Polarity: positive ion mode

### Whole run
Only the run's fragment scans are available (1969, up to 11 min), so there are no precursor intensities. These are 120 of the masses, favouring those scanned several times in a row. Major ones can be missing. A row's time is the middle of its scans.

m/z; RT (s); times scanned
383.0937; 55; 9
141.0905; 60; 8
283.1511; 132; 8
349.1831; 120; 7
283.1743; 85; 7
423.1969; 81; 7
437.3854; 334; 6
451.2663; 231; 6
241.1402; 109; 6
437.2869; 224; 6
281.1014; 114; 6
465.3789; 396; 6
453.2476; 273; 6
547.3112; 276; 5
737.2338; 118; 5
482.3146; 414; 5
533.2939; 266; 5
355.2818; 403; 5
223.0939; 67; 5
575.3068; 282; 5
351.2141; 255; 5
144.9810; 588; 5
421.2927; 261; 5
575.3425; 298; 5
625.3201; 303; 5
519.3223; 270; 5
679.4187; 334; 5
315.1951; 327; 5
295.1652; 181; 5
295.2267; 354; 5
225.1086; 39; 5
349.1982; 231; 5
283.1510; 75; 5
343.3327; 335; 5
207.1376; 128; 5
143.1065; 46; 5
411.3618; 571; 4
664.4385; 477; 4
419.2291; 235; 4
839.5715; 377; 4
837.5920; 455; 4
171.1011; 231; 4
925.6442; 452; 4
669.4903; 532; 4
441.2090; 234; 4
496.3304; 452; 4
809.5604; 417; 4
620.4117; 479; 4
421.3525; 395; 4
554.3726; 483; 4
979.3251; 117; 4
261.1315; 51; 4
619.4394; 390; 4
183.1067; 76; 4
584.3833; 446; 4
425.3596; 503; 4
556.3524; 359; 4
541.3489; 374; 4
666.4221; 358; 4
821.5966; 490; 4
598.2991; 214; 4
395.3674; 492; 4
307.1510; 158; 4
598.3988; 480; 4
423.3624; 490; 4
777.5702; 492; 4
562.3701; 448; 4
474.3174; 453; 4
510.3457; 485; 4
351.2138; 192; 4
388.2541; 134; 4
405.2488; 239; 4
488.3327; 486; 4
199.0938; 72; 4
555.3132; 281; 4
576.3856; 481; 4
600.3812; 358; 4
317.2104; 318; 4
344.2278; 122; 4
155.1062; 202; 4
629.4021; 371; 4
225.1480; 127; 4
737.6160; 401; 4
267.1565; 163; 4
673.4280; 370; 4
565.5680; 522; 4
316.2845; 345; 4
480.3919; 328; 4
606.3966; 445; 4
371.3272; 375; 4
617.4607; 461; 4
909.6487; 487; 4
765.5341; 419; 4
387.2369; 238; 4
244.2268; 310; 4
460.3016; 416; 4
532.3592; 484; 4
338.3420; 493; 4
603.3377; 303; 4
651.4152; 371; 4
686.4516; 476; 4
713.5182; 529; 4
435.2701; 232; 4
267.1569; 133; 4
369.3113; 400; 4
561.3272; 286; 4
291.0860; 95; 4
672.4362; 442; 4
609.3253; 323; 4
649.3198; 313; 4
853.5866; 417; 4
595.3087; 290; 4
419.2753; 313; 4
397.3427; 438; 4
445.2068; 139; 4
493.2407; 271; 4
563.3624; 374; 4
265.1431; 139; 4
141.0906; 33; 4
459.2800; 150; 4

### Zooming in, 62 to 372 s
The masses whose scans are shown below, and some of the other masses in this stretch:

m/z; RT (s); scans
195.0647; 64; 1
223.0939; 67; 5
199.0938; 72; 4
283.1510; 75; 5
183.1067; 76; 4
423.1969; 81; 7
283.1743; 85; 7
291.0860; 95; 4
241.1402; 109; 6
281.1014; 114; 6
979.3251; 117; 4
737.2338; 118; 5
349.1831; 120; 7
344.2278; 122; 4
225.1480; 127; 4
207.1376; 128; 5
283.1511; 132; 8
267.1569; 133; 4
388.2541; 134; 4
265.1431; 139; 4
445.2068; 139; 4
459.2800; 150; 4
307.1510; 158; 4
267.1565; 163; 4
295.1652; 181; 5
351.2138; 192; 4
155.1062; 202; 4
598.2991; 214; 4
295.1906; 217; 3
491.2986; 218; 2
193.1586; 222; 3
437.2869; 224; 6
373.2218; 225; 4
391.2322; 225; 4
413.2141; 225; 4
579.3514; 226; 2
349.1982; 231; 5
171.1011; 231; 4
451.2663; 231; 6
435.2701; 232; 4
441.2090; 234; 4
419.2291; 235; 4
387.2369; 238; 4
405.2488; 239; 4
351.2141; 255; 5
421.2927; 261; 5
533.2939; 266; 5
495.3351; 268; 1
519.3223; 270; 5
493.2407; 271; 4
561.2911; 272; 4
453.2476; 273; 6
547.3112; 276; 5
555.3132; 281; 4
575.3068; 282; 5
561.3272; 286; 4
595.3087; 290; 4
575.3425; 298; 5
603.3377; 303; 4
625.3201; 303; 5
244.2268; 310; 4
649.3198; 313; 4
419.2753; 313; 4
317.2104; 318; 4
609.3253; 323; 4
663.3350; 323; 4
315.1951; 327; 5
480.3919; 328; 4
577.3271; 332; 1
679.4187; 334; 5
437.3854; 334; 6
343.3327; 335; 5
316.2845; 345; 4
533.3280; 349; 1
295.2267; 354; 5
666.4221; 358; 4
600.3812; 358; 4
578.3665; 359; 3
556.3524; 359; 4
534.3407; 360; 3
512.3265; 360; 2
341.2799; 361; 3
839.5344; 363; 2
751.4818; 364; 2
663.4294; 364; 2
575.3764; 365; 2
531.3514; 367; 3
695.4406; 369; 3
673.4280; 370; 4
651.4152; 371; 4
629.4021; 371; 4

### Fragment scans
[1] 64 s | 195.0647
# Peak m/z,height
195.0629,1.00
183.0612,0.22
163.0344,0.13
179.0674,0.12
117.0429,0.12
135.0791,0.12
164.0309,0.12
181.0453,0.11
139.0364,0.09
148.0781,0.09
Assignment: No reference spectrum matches. Formula: undetermined.

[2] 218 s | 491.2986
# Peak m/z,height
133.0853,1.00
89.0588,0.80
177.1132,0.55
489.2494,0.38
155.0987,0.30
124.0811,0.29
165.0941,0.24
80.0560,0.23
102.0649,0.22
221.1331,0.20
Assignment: Tentative composition C28H43O7+. This scan alone may not settle the call.

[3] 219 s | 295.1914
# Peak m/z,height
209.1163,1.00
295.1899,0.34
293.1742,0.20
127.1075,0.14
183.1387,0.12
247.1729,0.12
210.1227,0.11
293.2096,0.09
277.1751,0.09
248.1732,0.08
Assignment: Composition C17H27O4+; not identified further. This scan alone may not settle the call.
Assigned peaks: 209.1163 C12H17O3+ (loss of C5H10O); 295.1899 C17H27O4+ precursor

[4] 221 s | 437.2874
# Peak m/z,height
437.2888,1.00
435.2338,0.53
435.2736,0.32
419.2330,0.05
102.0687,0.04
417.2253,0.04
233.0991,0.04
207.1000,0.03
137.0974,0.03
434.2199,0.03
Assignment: Tentative composition C25H41O6+. This scan alone may not settle the call.

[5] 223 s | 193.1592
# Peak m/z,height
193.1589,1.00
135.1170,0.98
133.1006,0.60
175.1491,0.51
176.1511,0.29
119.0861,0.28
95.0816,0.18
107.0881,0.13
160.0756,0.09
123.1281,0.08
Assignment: Likely formula C13H20O ([M+H]+, ion C13H21O+). This scan alone may not settle the call.
Structure candidates for C13H20O [M+H]+, most likely first: Ionone, CC(=O)C=CC1C(C)=CCCC1(C)C (9%); 1-(3-methyl-6-prop-1-en-2-ylcyclohex-2-en-1-yl)propan-2-one, C=C(C)C1CCC(C)=CC1CC(C)=O (5%); pseudoionone, CC(=O)C=CC=C(C)CCC=C(C)C (3%); something else (83%)
Assigned peaks: 119.0861 C9H11+ (loss of C4H10O); 133.1006 C10H13+ (loss of C3H8O); 135.1170 C10H15+ (loss of C3H6O); 193.1589 C13H21O+ precursor

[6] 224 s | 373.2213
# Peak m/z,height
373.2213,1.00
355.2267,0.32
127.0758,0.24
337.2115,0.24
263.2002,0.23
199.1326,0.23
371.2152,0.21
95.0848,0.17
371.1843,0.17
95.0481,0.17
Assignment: Tentative composition C19H33O7+. This scan alone may not settle the call.

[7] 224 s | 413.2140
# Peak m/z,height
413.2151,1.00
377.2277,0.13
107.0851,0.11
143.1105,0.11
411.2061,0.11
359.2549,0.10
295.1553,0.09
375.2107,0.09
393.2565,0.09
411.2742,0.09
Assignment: Tentative composition C19H34NaO8+. This ion alone may not settle the call.

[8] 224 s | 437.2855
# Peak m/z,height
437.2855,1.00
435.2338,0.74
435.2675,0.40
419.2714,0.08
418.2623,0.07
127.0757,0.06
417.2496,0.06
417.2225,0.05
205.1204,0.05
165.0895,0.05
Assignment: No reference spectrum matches. Formula: undetermined. Fragments with one fitting formula: 127.0757 C7H11O2+.

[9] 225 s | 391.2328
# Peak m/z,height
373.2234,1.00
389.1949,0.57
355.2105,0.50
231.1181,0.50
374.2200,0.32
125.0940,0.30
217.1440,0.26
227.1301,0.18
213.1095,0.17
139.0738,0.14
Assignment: Tentative composition C19H35O8+. This scan alone may not settle the call.

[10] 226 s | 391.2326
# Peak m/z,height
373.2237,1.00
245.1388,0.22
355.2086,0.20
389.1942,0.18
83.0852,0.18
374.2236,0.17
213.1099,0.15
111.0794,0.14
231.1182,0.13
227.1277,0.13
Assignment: Tentative composition C19H35O8+. This scan alone may not settle the call.

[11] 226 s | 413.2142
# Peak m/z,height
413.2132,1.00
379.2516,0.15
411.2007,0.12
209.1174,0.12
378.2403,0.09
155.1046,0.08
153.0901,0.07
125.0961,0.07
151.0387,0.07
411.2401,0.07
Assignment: Tentative composition C19H34NaO8+. This ion alone may not settle the call.

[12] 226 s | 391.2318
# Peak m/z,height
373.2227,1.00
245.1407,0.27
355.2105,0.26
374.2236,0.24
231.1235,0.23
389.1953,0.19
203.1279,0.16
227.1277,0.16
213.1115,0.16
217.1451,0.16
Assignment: Tentative composition C19H35O8+. This scan alone may not settle the call.
Structure candidates for C19H34O8 [M+H]+, most likely first: CCC(CC(C)C(=O)OCC(O)COC(=O)CCCCCCO)C(=O)OC (13%); something else (87%)
Assigned peaks: 203.1279 C10H19O4+; 213.1115 C11H17O4+; 227.1277 C12H19O4+; 355.2105 C19H31O6+ (loss of 2 H2O); 373.2227 C19H33O7+ (loss of H2O)

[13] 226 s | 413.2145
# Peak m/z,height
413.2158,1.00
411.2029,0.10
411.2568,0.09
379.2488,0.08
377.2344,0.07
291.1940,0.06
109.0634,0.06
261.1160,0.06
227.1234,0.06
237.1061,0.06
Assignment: Tentative composition C21H33O8+. This scan alone may not settle the call.

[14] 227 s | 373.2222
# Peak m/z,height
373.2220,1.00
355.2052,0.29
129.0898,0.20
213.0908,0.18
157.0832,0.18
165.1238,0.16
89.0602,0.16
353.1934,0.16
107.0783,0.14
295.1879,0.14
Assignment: Tentative composition C19H33O7+. This scan alone may not settle the call.

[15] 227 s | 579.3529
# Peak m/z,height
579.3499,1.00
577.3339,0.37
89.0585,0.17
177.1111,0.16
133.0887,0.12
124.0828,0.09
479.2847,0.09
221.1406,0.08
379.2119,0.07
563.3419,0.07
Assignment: Tentative composition C32H51O9+. This scan alone may not settle the call.

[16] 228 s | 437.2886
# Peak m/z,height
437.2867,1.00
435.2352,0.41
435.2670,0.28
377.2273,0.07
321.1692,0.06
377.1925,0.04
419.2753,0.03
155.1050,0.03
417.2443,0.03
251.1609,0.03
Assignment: Tentative composition C25H41O6+. This scan alone may not settle the call.

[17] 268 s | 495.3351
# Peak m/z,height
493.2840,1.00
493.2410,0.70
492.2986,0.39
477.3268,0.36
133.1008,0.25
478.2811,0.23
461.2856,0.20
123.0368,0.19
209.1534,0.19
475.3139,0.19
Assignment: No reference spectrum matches. Formula: undetermined. Fragments with one fitting formula: 133.1008 C10H13+.

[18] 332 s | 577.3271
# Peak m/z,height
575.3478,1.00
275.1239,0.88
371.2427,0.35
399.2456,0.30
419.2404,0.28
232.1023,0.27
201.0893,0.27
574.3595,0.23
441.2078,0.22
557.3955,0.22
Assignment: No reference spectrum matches. Formula: undetermined.

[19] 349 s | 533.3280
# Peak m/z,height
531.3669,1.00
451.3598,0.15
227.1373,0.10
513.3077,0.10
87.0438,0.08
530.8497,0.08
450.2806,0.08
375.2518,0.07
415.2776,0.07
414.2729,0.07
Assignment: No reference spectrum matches. Formula: undetermined. Fragments with one fitting formula: 87.0438 C4H7O2+.

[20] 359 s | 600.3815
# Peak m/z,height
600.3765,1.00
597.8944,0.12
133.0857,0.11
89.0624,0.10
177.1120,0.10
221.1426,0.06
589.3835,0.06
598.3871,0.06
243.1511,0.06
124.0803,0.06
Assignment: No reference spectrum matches. Formula: undetermined. Fragments with one fitting formula: 133.0857 C6H13O3+. Commonly read as 133.0857 (polyethylene glycol unit), though other structures fit.

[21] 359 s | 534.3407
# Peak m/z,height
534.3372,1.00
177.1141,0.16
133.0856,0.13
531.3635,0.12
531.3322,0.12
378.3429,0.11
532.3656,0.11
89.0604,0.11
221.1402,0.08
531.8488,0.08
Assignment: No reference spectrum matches. Formula: undetermined. Fragments with one fitting formula: 133.0856 C6H13O3+. Commonly read as 133.0856 (polyethylene glycol unit), though other structures fit.

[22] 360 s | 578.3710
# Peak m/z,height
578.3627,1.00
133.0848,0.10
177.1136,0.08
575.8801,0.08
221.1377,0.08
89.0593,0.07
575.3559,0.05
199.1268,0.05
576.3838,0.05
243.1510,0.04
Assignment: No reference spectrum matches. Formula: undetermined. Fragments with one fitting formula: 89.0593 C4H9O2+. Commonly read as 89.0593 (polyethylene glycol unit), though other structures fit.

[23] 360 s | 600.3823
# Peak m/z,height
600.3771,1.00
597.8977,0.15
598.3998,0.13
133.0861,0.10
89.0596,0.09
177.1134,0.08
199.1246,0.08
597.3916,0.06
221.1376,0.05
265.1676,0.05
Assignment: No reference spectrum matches. Formula: undetermined. Fragments with one fitting formula: 133.0861 C6H13O3+, 89.0596 C4H9O2+. Commonly read as 133.0861 (polyethylene glycol unit), 89.0596 (polyethylene glycol unit), though other structures fit.

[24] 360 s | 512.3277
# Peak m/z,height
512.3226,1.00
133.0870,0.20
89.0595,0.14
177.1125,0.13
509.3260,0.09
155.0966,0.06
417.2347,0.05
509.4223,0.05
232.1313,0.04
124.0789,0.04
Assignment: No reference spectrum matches. Formula: undetermined. Fragments with one fitting formula: 89.0595 C4H9O2+. Commonly read as 89.0595 (polyethylene glycol unit), though other structures fit.

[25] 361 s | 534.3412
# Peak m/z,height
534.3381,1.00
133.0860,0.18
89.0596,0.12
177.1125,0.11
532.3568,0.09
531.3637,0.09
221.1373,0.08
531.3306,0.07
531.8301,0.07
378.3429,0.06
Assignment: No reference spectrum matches. Formula: undetermined. Fragments with one fitting formula: 133.0860 C6H13O3+, 89.0596 C4H9O2+. Commonly read as 133.0860 (polyethylene glycol unit), 89.0596 (polyethylene glycol unit), though other structures fit.

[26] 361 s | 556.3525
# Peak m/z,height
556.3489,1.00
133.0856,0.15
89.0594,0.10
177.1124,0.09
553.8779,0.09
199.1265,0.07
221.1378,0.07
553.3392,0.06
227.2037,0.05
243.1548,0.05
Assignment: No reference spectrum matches. Formula: undetermined. Fragments with one fitting formula: 133.0856 C6H13O3+, 89.0594 C4H9O2+. Commonly read as 133.0856 (polyethylene glycol unit), 89.0594 (polyethylene glycol unit), though other structures fit.

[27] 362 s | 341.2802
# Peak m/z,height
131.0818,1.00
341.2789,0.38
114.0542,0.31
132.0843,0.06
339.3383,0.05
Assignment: Likely formula C19H36N2O3 ([M+H]+, ion C19H37N2O3+). This scan alone may not settle the call.
Assigned peaks: 114.0542 C5H8NO2+; 131.0818 C5H11N2O2+; 341.2789 C19H37N2O3+ precursor

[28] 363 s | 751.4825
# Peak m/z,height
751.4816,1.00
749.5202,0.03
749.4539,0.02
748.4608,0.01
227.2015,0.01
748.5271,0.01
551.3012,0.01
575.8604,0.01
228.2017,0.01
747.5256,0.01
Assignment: Tentative composition C36H72NaO14+. This scan alone may not settle the call.

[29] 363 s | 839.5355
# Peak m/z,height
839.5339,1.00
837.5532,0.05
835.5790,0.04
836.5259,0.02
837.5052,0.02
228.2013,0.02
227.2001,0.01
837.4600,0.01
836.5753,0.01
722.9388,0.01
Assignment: Tentative composition C40H80NaO16+. This ion alone may not settle the call.

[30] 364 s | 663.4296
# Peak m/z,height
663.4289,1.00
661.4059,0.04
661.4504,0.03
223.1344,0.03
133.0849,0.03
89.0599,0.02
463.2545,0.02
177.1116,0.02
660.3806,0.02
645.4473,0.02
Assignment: Composition C32H64NaO12+; not identified further. This ion alone may not settle the call.

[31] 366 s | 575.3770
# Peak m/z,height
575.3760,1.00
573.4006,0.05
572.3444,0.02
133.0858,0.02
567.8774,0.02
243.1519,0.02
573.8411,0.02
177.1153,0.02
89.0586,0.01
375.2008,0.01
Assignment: Tentative composition C28H56NaO10+. This scan alone may not settle the call.

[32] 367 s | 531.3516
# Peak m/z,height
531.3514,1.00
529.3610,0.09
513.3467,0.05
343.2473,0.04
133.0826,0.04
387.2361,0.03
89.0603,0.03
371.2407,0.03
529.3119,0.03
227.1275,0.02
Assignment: Tentative composition C26H52NaO9+. This ion alone may not settle the call.

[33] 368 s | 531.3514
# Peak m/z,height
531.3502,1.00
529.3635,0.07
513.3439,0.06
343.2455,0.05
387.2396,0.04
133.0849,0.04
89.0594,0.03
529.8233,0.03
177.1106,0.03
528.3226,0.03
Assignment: Tentative composition C26H52NaO9+. This ion alone may not settle the call.

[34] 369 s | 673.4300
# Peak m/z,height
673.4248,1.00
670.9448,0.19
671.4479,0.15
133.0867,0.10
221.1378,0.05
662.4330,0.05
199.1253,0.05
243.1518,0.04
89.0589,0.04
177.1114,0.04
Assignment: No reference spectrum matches. Formula: undetermined. Fragments with one fitting formula: 89.0589 C4H9O2+. Commonly read as 89.0589 (polyethylene glycol unit), though other structures fit.

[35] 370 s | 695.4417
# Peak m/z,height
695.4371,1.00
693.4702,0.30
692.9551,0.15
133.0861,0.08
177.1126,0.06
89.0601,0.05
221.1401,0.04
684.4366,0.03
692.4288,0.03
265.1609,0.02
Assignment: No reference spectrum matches. Formula: undetermined. Fragments with one fitting formula: 133.0861 C6H13O3+, 89.0601 C4H9O2+. Commonly read as 133.0861 (polyethylene glycol unit), 89.0601 (polyethylene glycol unit), though other structures fit.

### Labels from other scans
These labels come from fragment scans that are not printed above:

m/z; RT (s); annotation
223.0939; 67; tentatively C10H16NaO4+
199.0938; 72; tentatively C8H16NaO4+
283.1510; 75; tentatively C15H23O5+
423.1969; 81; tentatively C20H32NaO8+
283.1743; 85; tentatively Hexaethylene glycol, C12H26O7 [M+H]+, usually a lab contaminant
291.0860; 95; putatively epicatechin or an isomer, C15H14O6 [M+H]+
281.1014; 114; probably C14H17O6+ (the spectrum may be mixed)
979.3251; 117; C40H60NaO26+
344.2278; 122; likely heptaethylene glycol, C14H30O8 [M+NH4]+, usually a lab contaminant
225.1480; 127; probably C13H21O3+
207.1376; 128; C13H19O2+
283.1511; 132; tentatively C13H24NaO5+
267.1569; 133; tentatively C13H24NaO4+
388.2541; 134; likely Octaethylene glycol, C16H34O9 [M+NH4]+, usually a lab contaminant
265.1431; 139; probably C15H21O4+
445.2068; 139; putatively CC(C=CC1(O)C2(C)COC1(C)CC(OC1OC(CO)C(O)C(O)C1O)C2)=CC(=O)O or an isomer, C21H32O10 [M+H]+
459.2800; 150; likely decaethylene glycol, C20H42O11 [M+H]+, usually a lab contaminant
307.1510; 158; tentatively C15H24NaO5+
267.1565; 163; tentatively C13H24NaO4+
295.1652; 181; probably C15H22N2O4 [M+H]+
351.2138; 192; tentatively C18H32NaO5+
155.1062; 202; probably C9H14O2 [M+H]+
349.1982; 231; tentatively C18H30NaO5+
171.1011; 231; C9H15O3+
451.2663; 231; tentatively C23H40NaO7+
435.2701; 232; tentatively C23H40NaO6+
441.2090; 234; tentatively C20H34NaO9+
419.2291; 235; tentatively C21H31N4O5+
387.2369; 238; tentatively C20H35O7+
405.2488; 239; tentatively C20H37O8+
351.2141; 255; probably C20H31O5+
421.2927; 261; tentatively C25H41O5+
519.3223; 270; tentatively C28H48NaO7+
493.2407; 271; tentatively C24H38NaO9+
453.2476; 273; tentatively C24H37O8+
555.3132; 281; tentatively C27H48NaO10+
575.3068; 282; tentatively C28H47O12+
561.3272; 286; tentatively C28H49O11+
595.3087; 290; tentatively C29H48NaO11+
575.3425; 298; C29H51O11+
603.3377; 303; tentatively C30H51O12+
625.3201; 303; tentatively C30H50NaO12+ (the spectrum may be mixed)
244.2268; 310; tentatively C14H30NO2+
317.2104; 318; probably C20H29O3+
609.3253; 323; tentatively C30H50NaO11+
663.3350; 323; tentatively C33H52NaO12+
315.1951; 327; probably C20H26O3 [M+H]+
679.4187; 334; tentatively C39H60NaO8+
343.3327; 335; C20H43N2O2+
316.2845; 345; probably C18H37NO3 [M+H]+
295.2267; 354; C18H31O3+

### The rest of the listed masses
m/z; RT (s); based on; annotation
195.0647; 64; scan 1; unlabelled
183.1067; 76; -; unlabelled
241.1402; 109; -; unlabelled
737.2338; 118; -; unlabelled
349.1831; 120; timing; probably [M+Na]+ of the molecule that gives 344.2278 (likely heptaethylene glycol), usually a lab contaminant
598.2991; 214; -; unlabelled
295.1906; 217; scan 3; probably C17H27O4+
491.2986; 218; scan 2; tentatively C28H43O7+
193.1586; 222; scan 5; probably C13H20O [M+H]+
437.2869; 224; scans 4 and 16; tentatively C25H41O6+
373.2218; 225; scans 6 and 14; tentatively C19H33O7+
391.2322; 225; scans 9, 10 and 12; tentatively C19H35O8+
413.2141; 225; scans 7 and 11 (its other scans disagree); tentatively C19H34NaO8+
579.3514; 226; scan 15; tentatively C32H51O9+, in a PEG-type series, so probably a contaminant
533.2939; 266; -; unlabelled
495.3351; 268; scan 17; unlabelled
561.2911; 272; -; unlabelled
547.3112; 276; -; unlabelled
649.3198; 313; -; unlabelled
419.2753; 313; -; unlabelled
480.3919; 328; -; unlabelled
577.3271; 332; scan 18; unlabelled
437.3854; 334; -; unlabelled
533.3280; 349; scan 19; unlabelled
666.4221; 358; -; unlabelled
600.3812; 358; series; probably an ethoxylated polymer, one of a series 44.026 Da apart in neutral mass
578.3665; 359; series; probably an ethoxylated polymer, one of a series 44.026 Da apart in neutral mass
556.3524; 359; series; probably an ethoxylated polymer, one of a series 44.026 Da apart in neutral mass
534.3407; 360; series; probably an ethoxylated polymer, one of a series 44.026 Da apart in neutral mass
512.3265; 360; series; probably an ethoxylated polymer, one of a series 44.026 Da apart in neutral mass
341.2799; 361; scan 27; probably C19H36N2O3 [M+H]+
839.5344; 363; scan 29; tentatively C40H80NaO16+, in a PEG-type series, so probably a contaminant
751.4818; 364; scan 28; tentatively C36H72NaO14+, in a PEG-type series, so probably a contaminant
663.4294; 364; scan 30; probably C32H64NaO12+, in a PEG-type series, so probably a contaminant
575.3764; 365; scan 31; tentatively C28H56NaO10+, in a PEG-type series, so probably a contaminant
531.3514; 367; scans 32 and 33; tentatively C26H52NaO9+, in a PEG-type series, so probably a contaminant
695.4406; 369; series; probably an ethoxylated polymer, one of a series 44.026 Da apart in neutral mass
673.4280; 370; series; probably an ethoxylated polymer, one of a series 44.026 Da apart in neutral mass
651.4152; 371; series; probably an ethoxylated polymer, one of a series 44.026 Da apart in neutral mass
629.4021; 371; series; probably an ethoxylated polymer, one of a series 44.026 Da apart in neutral mass

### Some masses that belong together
- At 122 s, 2 masses probably come from one molecule, likely heptaethylene glycol (C14H30O8), usually a lab contaminant: 344.2278 [M+NH4]+ and 349.1831 [M+Na]+.